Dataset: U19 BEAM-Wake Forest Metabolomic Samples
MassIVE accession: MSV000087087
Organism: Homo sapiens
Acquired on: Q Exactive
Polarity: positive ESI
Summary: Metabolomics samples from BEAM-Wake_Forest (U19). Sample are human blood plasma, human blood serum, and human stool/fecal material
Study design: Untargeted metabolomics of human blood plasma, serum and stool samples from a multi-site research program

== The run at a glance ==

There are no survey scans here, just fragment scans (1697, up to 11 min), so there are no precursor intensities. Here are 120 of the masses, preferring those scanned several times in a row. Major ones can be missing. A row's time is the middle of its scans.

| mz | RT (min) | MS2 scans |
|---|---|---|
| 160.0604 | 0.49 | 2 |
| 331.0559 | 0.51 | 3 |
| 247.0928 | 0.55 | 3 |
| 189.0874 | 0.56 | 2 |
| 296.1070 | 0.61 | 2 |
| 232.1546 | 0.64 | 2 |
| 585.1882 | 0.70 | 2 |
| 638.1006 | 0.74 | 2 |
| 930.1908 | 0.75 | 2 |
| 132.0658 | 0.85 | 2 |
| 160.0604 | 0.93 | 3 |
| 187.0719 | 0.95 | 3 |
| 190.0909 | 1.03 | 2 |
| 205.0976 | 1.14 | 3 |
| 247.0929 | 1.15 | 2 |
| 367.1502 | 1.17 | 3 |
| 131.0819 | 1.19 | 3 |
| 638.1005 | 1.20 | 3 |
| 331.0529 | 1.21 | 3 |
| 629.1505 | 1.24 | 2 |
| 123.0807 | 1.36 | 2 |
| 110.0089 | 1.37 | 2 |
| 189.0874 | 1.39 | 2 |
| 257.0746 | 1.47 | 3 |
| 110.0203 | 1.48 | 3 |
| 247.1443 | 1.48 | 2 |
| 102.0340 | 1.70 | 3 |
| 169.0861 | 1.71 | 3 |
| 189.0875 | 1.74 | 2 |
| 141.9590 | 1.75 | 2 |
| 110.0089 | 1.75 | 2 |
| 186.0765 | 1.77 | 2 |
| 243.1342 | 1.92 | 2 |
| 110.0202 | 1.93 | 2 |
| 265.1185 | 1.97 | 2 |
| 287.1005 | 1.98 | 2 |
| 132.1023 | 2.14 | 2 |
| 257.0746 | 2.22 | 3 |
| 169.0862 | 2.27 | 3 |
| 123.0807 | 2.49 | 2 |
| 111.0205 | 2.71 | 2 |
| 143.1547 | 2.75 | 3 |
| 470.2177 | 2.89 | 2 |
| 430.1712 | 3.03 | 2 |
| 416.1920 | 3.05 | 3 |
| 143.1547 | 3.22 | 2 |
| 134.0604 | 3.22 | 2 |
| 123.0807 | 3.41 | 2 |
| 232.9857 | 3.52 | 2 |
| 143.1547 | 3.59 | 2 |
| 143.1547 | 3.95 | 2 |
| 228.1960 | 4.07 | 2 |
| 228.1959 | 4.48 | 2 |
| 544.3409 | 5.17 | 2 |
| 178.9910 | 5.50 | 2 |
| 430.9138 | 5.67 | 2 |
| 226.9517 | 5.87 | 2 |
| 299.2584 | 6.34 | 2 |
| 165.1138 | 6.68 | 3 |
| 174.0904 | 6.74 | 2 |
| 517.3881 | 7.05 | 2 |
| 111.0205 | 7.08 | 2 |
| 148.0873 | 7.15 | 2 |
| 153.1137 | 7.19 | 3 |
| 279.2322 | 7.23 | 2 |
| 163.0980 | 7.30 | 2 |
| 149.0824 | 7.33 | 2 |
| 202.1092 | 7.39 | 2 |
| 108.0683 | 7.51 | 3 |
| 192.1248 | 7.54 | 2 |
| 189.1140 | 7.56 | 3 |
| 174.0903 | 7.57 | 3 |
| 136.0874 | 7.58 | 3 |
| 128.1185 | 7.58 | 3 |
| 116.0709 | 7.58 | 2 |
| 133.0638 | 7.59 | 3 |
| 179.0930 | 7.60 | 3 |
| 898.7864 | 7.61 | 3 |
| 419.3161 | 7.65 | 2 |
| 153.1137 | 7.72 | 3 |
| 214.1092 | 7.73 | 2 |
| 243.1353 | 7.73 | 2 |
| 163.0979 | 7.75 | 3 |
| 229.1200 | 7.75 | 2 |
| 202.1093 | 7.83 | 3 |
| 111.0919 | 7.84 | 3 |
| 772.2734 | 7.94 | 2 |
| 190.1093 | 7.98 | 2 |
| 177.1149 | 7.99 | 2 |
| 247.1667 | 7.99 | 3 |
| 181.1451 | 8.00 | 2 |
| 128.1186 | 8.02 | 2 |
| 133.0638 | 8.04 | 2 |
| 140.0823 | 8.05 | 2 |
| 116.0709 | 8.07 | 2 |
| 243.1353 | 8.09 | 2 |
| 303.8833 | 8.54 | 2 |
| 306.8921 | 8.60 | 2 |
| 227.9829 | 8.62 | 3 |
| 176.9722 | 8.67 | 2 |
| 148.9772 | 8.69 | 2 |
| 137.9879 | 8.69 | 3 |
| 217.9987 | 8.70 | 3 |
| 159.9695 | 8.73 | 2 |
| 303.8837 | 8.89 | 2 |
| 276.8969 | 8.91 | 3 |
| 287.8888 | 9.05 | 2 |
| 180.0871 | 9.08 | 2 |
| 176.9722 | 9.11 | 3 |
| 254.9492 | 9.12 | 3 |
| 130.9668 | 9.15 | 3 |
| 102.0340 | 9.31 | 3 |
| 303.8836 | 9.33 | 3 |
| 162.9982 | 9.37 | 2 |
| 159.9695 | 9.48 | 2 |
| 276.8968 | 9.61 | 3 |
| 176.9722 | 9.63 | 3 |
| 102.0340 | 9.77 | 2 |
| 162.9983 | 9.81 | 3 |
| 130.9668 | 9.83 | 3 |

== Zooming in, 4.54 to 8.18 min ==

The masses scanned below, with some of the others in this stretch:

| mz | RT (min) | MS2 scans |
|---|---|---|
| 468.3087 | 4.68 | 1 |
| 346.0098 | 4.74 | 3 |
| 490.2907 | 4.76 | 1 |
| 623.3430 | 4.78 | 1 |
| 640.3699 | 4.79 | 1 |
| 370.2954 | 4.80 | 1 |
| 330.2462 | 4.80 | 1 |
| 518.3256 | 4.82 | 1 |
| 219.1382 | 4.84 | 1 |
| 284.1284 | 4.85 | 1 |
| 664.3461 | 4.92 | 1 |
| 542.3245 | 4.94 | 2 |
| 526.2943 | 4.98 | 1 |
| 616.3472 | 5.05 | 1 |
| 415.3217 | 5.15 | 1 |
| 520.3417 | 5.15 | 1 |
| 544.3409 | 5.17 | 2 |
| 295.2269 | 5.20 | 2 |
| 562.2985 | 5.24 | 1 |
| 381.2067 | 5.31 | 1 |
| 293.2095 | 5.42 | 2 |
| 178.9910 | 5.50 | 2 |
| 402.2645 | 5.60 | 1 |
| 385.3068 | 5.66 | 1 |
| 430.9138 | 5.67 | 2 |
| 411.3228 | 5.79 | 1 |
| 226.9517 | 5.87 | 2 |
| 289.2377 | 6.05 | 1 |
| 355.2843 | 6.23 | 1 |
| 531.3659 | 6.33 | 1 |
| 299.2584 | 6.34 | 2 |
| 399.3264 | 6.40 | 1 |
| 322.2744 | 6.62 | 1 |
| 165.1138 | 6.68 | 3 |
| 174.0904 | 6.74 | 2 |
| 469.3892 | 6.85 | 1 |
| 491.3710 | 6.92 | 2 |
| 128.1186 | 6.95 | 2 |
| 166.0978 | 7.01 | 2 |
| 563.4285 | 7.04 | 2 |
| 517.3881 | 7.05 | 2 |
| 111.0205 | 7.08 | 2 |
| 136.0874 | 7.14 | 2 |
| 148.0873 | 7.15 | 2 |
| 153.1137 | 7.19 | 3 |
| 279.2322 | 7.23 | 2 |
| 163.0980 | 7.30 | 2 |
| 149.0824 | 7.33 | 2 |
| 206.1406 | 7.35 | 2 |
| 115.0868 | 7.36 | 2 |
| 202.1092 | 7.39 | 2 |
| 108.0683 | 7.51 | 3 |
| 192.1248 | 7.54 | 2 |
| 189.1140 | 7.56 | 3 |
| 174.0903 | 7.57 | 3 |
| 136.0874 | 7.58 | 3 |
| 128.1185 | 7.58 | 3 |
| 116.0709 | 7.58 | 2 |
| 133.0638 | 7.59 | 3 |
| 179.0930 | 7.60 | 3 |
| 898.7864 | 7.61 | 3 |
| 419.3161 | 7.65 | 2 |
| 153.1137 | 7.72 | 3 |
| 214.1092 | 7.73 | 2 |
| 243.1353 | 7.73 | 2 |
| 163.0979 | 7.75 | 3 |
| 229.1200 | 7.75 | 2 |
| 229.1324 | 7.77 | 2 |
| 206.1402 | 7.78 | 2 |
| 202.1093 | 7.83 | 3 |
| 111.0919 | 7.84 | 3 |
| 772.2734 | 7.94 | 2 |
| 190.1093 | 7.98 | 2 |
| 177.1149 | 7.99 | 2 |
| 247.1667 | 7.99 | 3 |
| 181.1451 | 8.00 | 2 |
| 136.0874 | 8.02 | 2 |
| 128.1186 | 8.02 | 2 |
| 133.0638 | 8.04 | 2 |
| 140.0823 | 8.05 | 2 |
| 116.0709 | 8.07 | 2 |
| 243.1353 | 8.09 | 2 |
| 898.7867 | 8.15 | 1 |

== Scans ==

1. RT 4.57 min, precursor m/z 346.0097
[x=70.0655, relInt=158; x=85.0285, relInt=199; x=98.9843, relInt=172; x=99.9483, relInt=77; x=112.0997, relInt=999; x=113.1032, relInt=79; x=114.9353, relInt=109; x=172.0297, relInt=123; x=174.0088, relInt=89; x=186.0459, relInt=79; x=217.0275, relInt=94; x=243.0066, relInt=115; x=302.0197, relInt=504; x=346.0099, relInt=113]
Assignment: Probably not a sample metabolite as such: iron adduct ion, FeC10H14N2O8+.

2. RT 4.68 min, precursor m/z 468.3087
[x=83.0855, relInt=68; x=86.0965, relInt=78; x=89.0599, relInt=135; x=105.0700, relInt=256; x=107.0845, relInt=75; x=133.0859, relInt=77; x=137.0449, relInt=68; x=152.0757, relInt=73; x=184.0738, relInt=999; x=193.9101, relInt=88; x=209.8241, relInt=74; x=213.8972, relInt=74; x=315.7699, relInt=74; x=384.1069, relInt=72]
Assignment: The ion is C22H47NO7P+. Likely class: Glycerophospholipids.
Peak assignments: 83.0855: C6H11+; 86.0965: C5H12N+; 89.0599: C4H9O2+; 105.0700: C8H9+; 133.0859: C6H13O3+; 184.0738: C5H15NO4P+

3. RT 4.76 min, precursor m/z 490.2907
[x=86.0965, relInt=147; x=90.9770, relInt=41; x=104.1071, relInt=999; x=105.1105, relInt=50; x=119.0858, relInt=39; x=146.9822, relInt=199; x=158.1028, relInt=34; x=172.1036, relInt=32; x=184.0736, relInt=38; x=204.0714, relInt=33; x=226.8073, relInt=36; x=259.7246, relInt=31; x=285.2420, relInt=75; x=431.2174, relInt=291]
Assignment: LPC 14:0, C22H46NO7P, [M+Na]+ (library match).
Peak assignments: 86.0965: C5H12N+; 104.1071: C5H14NO+; 146.9822: C2H5NaO4P+; 285.2420: C17H33O3+; 431.2174: C19H37NaO7P+ (loss of C3H9N)

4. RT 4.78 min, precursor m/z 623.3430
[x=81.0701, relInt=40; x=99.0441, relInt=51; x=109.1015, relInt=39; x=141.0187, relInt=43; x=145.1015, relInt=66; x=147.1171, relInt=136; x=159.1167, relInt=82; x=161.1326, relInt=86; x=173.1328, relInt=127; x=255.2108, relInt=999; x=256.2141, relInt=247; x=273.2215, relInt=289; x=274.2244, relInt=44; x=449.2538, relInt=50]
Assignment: Ion C33H51O11+, likely [M+H]+ of C33H50O11; structure open.
Chance of each structure for C33H50O11 [M+H]+: CC1C2C(CC3C4CCC5CC(OC6OC(C(=O)O)C(O)C(O)C6O)CCC5(C)C4CCC32C)OC12CCC(C(=O)O)CO2 (in silico): 0.14; not listed: 0.86
Peak assignments: 99.0441: C5H7O2+; 141.0187: C6H5O4+; 145.1015: C11H13+; 147.1171: C11H15+; 159.1167: C12H15+; 161.1326: C12H17+; 173.1328: C13H17+; 255.2108: C19H27+; 273.2215: C19H29O+; 449.2538: C25H37O7+

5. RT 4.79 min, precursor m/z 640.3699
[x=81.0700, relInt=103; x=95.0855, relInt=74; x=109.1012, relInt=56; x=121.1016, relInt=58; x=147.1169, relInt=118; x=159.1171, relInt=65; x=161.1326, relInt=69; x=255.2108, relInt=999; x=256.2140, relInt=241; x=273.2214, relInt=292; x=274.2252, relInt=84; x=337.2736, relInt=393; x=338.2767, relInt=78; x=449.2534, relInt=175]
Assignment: Comes out with scan 4, and the two masses fit one molecule, C33H50O11, as [M+H]+ there and [M+NH4]+ here. So this ion is probably C33H54NO11+.
Peak assignments: 81.0700: C6H9+; 95.0855: C7H11+; 109.1012: C8H13+; 121.1016: C9H13+; 147.1169: C11H15+; 159.1171: C12H15+; 161.1326: C12H17+; 255.2108: C19H27+; 273.2214: C19H29O+; 337.2736: C21H37O3+; 449.2534: C25H37O7+

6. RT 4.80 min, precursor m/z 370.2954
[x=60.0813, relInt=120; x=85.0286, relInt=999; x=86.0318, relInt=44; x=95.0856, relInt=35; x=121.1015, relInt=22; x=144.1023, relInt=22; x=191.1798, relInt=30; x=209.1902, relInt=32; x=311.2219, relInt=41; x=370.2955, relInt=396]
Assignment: Fragments are those of a acylcarnitine. Mass fits CAR 14:1, C21H39NO4, as [M+H]+.
Peak assignments: 60.0813: C3H10N+; 85.0286: C4H5O2+; 311.2219: C18H31O4+ (loss of C3H9N); 370.2955: C21H40NO4+ precursor

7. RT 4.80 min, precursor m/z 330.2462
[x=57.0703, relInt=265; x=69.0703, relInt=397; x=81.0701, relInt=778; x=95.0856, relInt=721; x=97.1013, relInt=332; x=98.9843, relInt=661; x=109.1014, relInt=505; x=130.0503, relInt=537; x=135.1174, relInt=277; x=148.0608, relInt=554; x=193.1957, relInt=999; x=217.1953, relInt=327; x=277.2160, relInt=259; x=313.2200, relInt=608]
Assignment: Formula only (level 4): C18H35NO2S, [M+H]+.
Peak assignments: 57.0703: C4H9+; 69.0703: C5H9+; 81.0701: C6H9+; 95.0856: C7H11+; 97.1013: C7H13+; 109.1014: C8H13+; 135.1174: C10H15+; 193.1957: C14H25+; 217.1953: C16H25+; 313.2200: C18H33O2S+ (loss of NH3)

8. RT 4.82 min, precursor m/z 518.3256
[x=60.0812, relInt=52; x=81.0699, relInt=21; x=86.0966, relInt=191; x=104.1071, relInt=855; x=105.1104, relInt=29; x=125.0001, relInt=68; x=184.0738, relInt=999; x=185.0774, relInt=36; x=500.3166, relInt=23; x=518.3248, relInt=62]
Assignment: lysophosphatidylcholine; LPC 18:3; C26H48NO7P; [M+H]+.
Peak assignments: 60.0812: C3H10N+; 86.0966: C5H12N+; 104.1071: C5H14NO+; 125.0001: C2H6O4P+; 184.0738: C5H15NO4P+; 518.3248: C26H49NO7P+ precursor

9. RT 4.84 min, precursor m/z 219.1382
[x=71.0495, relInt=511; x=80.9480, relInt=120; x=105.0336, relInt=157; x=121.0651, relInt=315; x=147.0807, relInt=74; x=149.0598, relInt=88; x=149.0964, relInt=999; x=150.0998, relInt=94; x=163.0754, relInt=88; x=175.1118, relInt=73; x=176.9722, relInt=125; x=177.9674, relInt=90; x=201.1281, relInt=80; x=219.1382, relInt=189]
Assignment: The ion is C14H19O2+.
Peak assignments: 71.0495: C4H7O+; 105.0336: C7H5O+; 121.0651: C8H9O+ (loss of C6H10O); 147.0807: C10H11O+ (loss of C4H8O); 149.0598: C9H9O2+ (loss of C5H10); 149.0964: C10H13O+ (loss of C4H6O); 163.0754: C10H11O2+ (loss of C4H8); 175.1118: C12H15O+ (loss of C2H4O); 201.1281: C14H17O+ (loss of H2O); 219.1382: C14H19O2+ precursor

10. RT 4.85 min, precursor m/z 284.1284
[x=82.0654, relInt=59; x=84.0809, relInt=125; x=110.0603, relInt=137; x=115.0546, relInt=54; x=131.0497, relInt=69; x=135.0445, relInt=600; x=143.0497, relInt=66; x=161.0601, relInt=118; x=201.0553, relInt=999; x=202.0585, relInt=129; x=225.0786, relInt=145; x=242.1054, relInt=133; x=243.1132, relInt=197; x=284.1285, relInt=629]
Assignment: Ion C17H18NO3+, likely [M+H]+ of C17H17NO3; structure open.
Chance of each structure for C17H17NO3 [M+H]+: O=C(C=CC=Cc1ccc2c(c1)OCO2)N1C=CCCC1 (in silico): 0.14; not listed: 0.86
Peak assignments: 82.0654: C5H8N+; 84.0809: C5H10N+; 110.0603: C6H8NO+; 115.0546: C9H7+; 131.0497: C9H7O+; 135.0445: C8H7O2+; 143.0497: C10H7O+; 161.0601: C10H9O2+; 201.0553: C12H9O3+ (loss of C5H9N); 225.0786: C14H11NO2+•; 284.1285: C17H18NO3+ precursor

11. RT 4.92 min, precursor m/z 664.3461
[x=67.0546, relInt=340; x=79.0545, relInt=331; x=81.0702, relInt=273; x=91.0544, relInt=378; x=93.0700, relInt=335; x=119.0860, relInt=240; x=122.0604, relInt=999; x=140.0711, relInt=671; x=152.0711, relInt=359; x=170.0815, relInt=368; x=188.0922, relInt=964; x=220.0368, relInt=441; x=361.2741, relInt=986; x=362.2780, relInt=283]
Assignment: Ion C31H55NO12P+, likely [M+H]+ of C31H54NO12P; structure open.
Chance of each structure for C31H54NO12P [M+H]+: CCCCCC=CCC=CCC=CCC=CCCCC(=O)OC(CO)COP(=O)(O)OCCNCC1(O)OCC(O)C(O)C1O (in silico): 0.14; CCCCCC=CCC=CCC=CCC=CCCCC(=O)OCC(O)COP(=O)(O)OCCNCC1(O)OCC(O)C(O)C1O (in silico): 0.08; not listed: 0.78
Peak assignments: 67.0546: C5H7+; 79.0545: C6H7+; 81.0702: C6H9+; 91.0544: C7H7+; 93.0700: C7H9+; 119.0860: C9H11+; 122.0604: C7H8NO+; 140.0711: C7H10NO2+; 152.0711: C8H10NO2+; 170.0815: C8H12NO3+; 188.0922: C8H14NO4+; 220.0368: C7H11NO5P+; 361.2741: C23H37O3+

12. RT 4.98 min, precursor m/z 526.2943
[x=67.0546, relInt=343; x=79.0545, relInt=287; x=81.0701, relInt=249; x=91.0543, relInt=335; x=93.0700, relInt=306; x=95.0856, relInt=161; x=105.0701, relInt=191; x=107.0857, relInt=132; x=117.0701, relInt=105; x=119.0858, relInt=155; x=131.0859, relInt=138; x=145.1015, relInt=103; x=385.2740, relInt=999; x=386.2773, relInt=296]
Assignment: [M+H]+ of LPE 22:6, C27H44NO7P (rule-based lipid annotation).
Peak assignments: 67.0546: C5H7+; 79.0545: C6H7+; 81.0701: C6H9+; 91.0543: C7H7+; 93.0700: C7H9+; 95.0856: C7H11+; 105.0701: C8H9+; 107.0857: C8H11+; 117.0701: C9H9+; 119.0858: C9H11+; 131.0859: C10H11+; 145.1015: C11H13+; 385.2740: C25H37O3+

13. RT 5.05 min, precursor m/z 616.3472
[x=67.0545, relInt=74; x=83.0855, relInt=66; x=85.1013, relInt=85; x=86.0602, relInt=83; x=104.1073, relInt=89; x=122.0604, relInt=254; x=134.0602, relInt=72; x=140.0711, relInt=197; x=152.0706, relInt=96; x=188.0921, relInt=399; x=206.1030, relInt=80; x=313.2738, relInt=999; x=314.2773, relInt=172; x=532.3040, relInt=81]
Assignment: Ion C27H55NO12P+, likely [M+H]+ of C27H54NO12P; structure open. Likely class: Glycerophospholipids.
Chance of each structure for C27H54NO12P [M+H]+: CCCCCCCCCCCCCCCC(=O)OCC(O)COP(=O)(O)OCCNCC1(O)OCC(O)C(O)C1O: 0.23; CCCCCCCCCCCCCCCC(=O)OC(CO)COP(=O)(O)OCCNCC1(O)OCC(O)C(O)C1O: 0.09; not listed: 0.68
Peak assignments: 67.0545: C5H7+; 83.0855: C6H11+; 85.1013: C6H13+; 86.0602: C4H8NO+; 104.1073: C5H14NO+; 122.0604: C7H8NO+; 134.0602: C8H8NO+; 140.0711: C7H10NO2+; 152.0706: C8H10NO2+; 188.0921: C8H14NO4+; 206.1030: C8H16NO5+; 313.2738: C19H37O3+; 532.3040: C26H47NO8P+

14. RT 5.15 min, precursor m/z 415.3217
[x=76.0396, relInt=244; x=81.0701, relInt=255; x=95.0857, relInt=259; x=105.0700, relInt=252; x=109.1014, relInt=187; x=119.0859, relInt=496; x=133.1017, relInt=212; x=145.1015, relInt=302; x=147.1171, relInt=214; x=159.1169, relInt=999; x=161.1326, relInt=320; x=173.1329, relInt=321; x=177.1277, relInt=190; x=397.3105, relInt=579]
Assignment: The ion is C27H43O3+. Likely class: Steroids and steroid derivatives.
Chance of each structure for C27H46O5 [M+H-2H2O]+: trihydroxycholestanoic acid, CC(CCCC(C)C1CCC2C3C(O)CC4CC(O)CCC4(C)C3CC(O)C12C)C(=O)O: 0.14; not listed: 0.86
Peak assignments: 81.0701: C6H9+; 95.0857: C7H11+; 105.0700: C8H9+; 109.1014: C8H13+; 119.0859: C9H11+; 133.1017: C10H13+; 145.1015: C11H13+; 147.1171: C11H15+; 159.1169: C12H15+; 161.1326: C12H17+; 173.1329: C13H17+; 177.1277: C12H17O+; 397.3105: C27H41O2+ (loss of H2O)

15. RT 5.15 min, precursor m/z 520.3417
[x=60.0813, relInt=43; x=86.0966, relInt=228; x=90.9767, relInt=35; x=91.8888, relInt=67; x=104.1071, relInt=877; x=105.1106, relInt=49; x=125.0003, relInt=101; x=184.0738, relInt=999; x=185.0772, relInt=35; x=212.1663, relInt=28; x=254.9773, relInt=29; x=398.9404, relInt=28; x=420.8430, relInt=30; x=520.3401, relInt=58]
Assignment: The ion is C26H51NO7P+.
Peak assignments: 60.0813: C3H10N+; 86.0966: C5H12N+; 104.1071: C5H14NO+; 125.0003: C2H6O4P+; 184.0738: C5H15NO4P+; 520.3401: C26H51NO7P+ precursor

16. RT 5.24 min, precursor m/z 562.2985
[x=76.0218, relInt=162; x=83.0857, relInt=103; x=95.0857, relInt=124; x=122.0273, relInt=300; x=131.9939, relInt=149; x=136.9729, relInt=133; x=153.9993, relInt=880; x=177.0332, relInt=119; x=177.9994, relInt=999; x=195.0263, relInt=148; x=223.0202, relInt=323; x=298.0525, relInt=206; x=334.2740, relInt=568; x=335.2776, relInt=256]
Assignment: Low-mass fragments fit 95.0857 C7H11+, 83.0857 C6H11+. No formula scored well. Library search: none.

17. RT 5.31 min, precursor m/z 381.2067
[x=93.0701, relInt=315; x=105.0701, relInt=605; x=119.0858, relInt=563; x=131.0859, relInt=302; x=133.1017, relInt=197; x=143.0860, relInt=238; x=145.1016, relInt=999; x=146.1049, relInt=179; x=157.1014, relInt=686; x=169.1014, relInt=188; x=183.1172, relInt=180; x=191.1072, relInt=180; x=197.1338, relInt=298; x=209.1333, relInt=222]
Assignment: Tentative composition C24H29O4+.
Peak assignments: 93.0701: C7H9+; 105.0701: C8H9+; 119.0858: C9H11+; 131.0859: C10H11+; 133.1017: C10H13+; 143.0860: C11H11+; 145.1016: C11H13+; 157.1014: C12H13+; 169.1014: C13H13+; 183.1172: C14H15+; 191.1072: C12H15O2+; 197.1338: C15H17+; 209.1333: C16H17+

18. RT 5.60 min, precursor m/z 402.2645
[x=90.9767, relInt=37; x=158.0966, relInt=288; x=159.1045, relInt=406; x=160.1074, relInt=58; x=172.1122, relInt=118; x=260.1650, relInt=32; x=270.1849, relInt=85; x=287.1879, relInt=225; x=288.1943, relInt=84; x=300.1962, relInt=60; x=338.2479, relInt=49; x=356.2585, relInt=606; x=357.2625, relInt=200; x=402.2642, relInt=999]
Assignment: Ion C24H36NO4+, likely [M+H]+ of C24H35NO4; structure open. Likely class: Carboxylic acids and derivatives.
Peak assignments: 158.0966: C11H12N+; 159.1045: C11H13N+•; 172.1122: C12H14N+; 260.1650: C16H22NO2+; 270.1849: C18H24NO+; 287.1879: C18H25NO2+•; 300.1962: C19H26NO2+; 338.2479: C23H32NO+ (loss of CH2O2 + H2O); 356.2585: C23H34NO2+ (loss of CH2O2); 402.2642: C24H36NO4+ precursor

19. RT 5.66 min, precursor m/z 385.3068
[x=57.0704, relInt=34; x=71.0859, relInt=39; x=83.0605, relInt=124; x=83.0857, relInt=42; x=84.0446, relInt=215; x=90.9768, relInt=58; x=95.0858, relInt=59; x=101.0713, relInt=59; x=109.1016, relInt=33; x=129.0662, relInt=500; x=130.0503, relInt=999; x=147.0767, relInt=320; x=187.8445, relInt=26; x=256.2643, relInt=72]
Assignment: Putatively Gln-C16:0 (C21H40N2O4, [M+H]+): CCCCCCCCCCCCCCCC(=O)NC(CCC(N)=O)C(=O)O Branching and double-bond position are not determined by this spectrum.
Peak assignments: 83.0605: C4H7N2+; 84.0446: C4H6NO+; 95.0858: C7H11+; 101.0713: C4H9N2O+; 109.1016: C8H13+; 129.0662: C5H9N2O2+; 130.0503: C5H8NO3+; 147.0767: C5H11N2O3+; 256.2643: C16H34NO+

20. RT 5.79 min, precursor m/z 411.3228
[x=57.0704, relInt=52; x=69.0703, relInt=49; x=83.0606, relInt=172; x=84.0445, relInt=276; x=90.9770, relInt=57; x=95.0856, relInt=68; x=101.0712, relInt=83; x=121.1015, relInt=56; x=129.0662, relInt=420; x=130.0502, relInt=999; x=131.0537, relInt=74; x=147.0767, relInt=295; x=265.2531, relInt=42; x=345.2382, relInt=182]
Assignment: Ion C23H43N2O4+, likely [M+H]+ of C23H42N2O4; structure open.
Peak assignments: 57.0704: C4H9+; 69.0703: C5H9+; 83.0606: C4H7N2+; 84.0445: C4H6NO+; 95.0856: C7H11+; 101.0712: C4H9N2O+; 121.1015: C9H13+; 129.0662: C5H9N2O2+; 130.0502: C5H8NO3+; 147.0767: C5H11N2O3+; 265.2531: C18H33O+

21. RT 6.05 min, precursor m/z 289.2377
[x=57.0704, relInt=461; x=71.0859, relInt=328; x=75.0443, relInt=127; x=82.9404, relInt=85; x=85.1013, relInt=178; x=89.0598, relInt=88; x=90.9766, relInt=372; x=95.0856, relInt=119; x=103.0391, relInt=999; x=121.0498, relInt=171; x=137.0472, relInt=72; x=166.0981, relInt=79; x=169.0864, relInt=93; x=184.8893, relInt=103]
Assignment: Ion C16H33O4+, likely [M+H]+ of C16H32O4; structure open.
Chance of each structure for C16H32O4 [M+H]+: dodecyl 2-(2-hydroxyethoxy)acetate, CCCCCCCCCCCCOC(=O)COCCO: 0.12; not listed: 0.88
Peak assignments: 57.0704: C4H9+; 71.0859: C5H11+; 75.0443: C3H7O2+; 85.1013: C6H13+; 95.0856: C7H11+; 103.0391: C4H7O3+; 121.0498: C4H9O4+

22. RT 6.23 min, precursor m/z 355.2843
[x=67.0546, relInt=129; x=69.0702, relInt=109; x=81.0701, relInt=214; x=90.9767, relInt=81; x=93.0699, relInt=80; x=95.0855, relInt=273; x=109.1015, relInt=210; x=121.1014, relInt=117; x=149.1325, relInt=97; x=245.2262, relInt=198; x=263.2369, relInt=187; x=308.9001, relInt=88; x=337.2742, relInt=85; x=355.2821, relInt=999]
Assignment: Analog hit: MG 18:3 | [M+H]+ | delta +2.0157 | +H2. 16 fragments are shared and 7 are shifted. Ion C21H39O4+, neutral C21H38O4. The formula is firmer than the structure.
Peak assignments: 67.0546: C5H7+; 69.0702: C5H9+; 81.0701: C6H9+; 93.0699: C7H9+; 95.0855: C7H11+; 109.1015: C8H13+; 121.1014: C9H13+; 149.1325: C11H17+; 245.2262: C18H29+; 263.2369: C18H31O+ (loss of C3H8O3); 355.2821: C21H39O4+ precursor

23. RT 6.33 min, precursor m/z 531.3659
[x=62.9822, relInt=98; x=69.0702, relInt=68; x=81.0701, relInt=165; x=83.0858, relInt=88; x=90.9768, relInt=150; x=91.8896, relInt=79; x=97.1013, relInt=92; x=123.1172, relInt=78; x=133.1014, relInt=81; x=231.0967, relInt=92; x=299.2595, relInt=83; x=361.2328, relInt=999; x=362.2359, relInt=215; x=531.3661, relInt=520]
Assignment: Tentative composition C30H52NaO6+.

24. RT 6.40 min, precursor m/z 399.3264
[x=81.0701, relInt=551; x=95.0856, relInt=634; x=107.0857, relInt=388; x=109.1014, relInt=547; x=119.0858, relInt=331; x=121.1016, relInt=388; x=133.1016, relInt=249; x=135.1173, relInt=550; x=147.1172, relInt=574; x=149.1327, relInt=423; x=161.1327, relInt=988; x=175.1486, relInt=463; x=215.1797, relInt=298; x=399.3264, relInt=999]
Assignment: Level 3: related to the [M+H-2H2O]+ ion of ChenoDeoxyCholic acid, CC(CCC(=O)O)C1CCC2C3C(O)CC4CC(O)CCC4(C)C3CCC12C, with +C3H6 (+42.0470 Da). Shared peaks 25, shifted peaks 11. Ion formula C27H43O2+. The link is tentative.
Peak assignments: 81.0701: C6H9+; 95.0856: C7H11+; 107.0857: C8H11+; 109.1014: C8H13+; 119.0858: C9H11+; 121.1016: C9H13+; 133.1016: C10H13+; 135.1173: C10H15+; 147.1172: C11H15+; 149.1327: C11H17+; 161.1327: C12H17+; 175.1486: C13H19+; 215.1797: C16H23+; 399.3264: C27H43O2+ precursor

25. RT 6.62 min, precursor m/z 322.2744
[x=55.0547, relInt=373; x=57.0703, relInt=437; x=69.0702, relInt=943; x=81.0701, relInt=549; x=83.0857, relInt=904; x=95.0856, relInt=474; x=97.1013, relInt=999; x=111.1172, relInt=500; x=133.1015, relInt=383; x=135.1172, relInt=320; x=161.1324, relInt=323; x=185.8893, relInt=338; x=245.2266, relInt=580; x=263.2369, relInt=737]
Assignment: The ion is C20H36NO2+.
Peak assignments: 55.0547: C4H7+; 57.0703: C4H9+; 69.0702: C5H9+; 81.0701: C6H9+; 83.0857: C6H11+; 95.0856: C7H11+; 97.1013: C7H13+; 111.1172: C8H15+; 133.1015: C10H13+; 135.1172: C10H15+; 161.1324: C12H17+; 245.2266: C18H29+ (loss of C2H7NO2); 263.2369: C18H31O+ (loss of C2H5NO)

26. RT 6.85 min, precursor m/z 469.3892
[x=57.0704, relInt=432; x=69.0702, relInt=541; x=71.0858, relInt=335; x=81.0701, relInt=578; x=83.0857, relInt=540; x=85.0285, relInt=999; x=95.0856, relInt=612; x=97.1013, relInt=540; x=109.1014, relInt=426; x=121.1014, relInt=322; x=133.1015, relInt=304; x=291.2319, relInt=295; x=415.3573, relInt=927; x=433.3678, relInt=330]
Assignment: Tentative composition C28H53O5+. Another ion of the same compound would help confirm this.
Peak assignments: 57.0704: C4H9+; 69.0702: C5H9+; 71.0858: C5H11+; 81.0701: C6H9+; 83.0857: C6H11+; 85.0285: C4H5O2+; 95.0856: C7H11+; 97.1013: C7H13+; 109.1014: C8H13+; 121.1014: C9H13+; 133.1015: C10H13+; 415.3573: C28H47O2+ (loss of 3 H2O); 433.3678: C28H49O3+ (loss of 2 H2O)

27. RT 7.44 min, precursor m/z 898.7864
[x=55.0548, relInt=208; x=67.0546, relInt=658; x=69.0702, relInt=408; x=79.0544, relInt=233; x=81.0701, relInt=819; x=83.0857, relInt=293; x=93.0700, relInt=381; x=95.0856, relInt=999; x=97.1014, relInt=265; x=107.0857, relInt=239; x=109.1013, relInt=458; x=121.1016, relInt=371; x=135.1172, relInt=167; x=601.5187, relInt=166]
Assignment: Ion C57H104NO6+, likely [M+NH4]+ of C57H100O6; structure open.
Peak assignments: 55.0548: C4H7+; 67.0546: C5H7+; 69.0702: C5H9+; 79.0544: C6H7+; 81.0701: C6H9+; 83.0857: C6H11+; 93.0700: C7H9+; 95.0856: C7H11+; 97.1014: C7H13+; 107.0857: C8H11+; 109.1013: C8H13+; 121.1016: C9H13+; 135.1172: C10H15+; 601.5187: C39H69O4+

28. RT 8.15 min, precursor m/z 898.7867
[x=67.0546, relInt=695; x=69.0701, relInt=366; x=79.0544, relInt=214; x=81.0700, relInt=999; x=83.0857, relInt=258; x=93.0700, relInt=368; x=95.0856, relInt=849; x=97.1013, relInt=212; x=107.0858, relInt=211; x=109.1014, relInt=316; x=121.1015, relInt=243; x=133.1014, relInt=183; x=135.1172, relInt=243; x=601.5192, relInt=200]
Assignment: Ion C57H104NO6+, likely [M+NH4]+ of C57H100O6; structure open.
Peak assignments: 67.0546: C5H7+; 69.0701: C5H9+; 79.0544: C6H7+; 81.0700: C6H9+; 83.0857: C6H11+; 93.0700: C7H9+; 95.0856: C7H11+; 97.1013: C7H13+; 107.0858: C8H11+; 109.1014: C8H13+; 121.1015: C9H13+; 133.1014: C10H13+; 135.1172: C10H15+; 601.5192: C39H69O4+

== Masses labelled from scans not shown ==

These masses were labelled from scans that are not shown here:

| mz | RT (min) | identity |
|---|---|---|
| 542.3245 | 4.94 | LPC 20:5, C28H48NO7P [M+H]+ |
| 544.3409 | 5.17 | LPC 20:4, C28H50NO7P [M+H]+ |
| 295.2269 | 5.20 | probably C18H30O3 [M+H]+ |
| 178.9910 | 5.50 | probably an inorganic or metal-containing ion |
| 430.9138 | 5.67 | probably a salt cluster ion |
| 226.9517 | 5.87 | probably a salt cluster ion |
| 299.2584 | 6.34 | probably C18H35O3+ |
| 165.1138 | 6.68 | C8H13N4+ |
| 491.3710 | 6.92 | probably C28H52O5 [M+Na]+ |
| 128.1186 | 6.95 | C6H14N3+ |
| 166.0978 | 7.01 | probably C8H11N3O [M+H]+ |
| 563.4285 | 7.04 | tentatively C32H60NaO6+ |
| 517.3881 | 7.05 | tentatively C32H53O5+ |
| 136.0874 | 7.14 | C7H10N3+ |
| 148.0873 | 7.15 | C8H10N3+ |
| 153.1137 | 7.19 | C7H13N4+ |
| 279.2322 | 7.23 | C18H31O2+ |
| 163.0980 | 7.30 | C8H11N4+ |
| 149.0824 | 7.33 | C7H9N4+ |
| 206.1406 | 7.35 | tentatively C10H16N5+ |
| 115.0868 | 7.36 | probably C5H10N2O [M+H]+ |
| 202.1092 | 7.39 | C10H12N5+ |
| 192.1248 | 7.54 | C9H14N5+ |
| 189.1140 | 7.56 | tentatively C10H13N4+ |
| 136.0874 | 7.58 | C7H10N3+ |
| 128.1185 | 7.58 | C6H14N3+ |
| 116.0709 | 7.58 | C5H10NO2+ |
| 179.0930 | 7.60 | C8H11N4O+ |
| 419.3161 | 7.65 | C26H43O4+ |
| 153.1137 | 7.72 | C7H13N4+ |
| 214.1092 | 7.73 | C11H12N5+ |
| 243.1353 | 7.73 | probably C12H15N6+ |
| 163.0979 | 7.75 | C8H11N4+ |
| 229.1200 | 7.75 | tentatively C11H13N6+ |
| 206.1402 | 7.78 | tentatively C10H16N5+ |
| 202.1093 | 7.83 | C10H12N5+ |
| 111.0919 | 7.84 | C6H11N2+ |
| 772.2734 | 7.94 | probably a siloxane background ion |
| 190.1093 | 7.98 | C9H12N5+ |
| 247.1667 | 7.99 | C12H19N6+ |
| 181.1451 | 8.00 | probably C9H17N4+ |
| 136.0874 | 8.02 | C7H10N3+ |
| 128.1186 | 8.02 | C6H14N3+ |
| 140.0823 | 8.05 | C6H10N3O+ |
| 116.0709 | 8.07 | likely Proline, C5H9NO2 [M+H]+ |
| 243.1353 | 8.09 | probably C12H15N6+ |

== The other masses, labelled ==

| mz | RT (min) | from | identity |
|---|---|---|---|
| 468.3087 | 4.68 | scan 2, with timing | probably [M+H]+ of the molecule that gives 490.2907 (putatively LPC 14:0) |
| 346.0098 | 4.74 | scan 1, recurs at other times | probably an iron adduct ion (perhaps background, or a peak's tail) |
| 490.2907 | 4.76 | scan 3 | putatively LPC 14:0, C22H46NO7P [M+Na]+ |
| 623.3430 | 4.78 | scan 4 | probably C33H50O11 [M+H]+ |
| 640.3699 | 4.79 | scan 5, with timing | probably [M+NH4]+ of the molecule that gives 623.3430 (C33H50O11) |
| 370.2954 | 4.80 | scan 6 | CAR 14:1, C21H39NO4 [M+H]+ |
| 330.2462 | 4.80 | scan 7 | probably C18H35NO2S [M+H]+ |
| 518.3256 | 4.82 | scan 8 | LPC 18:3, C26H48NO7P [M+H]+ |
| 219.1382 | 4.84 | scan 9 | C14H19O2+ |
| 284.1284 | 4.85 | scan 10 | probably C17H17NO3 [M+H]+ |
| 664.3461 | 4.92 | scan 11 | probably C31H54NO12P [M+H]+ |
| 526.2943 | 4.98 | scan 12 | LPE 22:6, C27H44NO7P [M+H]+ |
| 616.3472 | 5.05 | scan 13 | probably C27H54NO12P [M+H]+ |
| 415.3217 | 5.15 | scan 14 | C27H43O3+ |
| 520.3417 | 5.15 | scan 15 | C26H51NO7P+ |
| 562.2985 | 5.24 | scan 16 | unknown |
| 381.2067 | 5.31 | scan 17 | tentatively C24H29O4+ |
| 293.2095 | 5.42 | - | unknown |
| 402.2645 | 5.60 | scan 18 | probably C24H35NO4 [M+H]+ |
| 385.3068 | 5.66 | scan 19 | putatively Gln-C16:0 or an isomer, C21H40N2O4 [M+H]+ |
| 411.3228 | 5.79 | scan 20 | probably C23H42N2O4 [M+H]+ |
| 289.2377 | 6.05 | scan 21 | probably C16H32O4 [M+H]+ |
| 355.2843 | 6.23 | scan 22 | probably C21H38O4 [M+H]+ |
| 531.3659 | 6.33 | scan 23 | tentatively C30H52NaO6+ |
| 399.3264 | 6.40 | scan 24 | C27H43O2+ |
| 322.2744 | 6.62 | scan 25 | C20H36NO2+ |
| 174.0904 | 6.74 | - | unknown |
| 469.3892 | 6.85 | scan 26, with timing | probably [M+H]+ of the molecule that gives 491.3710 (C28H52O5) |
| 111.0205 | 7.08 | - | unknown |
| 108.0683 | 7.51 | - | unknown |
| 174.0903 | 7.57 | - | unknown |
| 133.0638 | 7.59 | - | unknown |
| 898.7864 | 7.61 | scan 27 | probably C57H100O6 [M+NH4]+ |
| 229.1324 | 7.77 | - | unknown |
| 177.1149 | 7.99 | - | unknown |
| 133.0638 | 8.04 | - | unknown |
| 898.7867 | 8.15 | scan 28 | probably C57H100O6 [M+NH4]+ |

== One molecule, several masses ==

- At 4.76 min, 2 masses probably come from one molecule, putatively LPC 14:0 (C22H46NO7P): 490.2907 [M+Na]+ and 468.3087 [M+H]+.
- At 4.78 min, 2 masses probably come from one molecule, C33H50O11: 623.3430 [M+H]+ and 640.3699 [M+NH4]+.
- At 6.92 min, 2 masses probably come from one molecule, C28H52O5: 491.3710 [M+Na]+ and 469.3892 [M+H]+.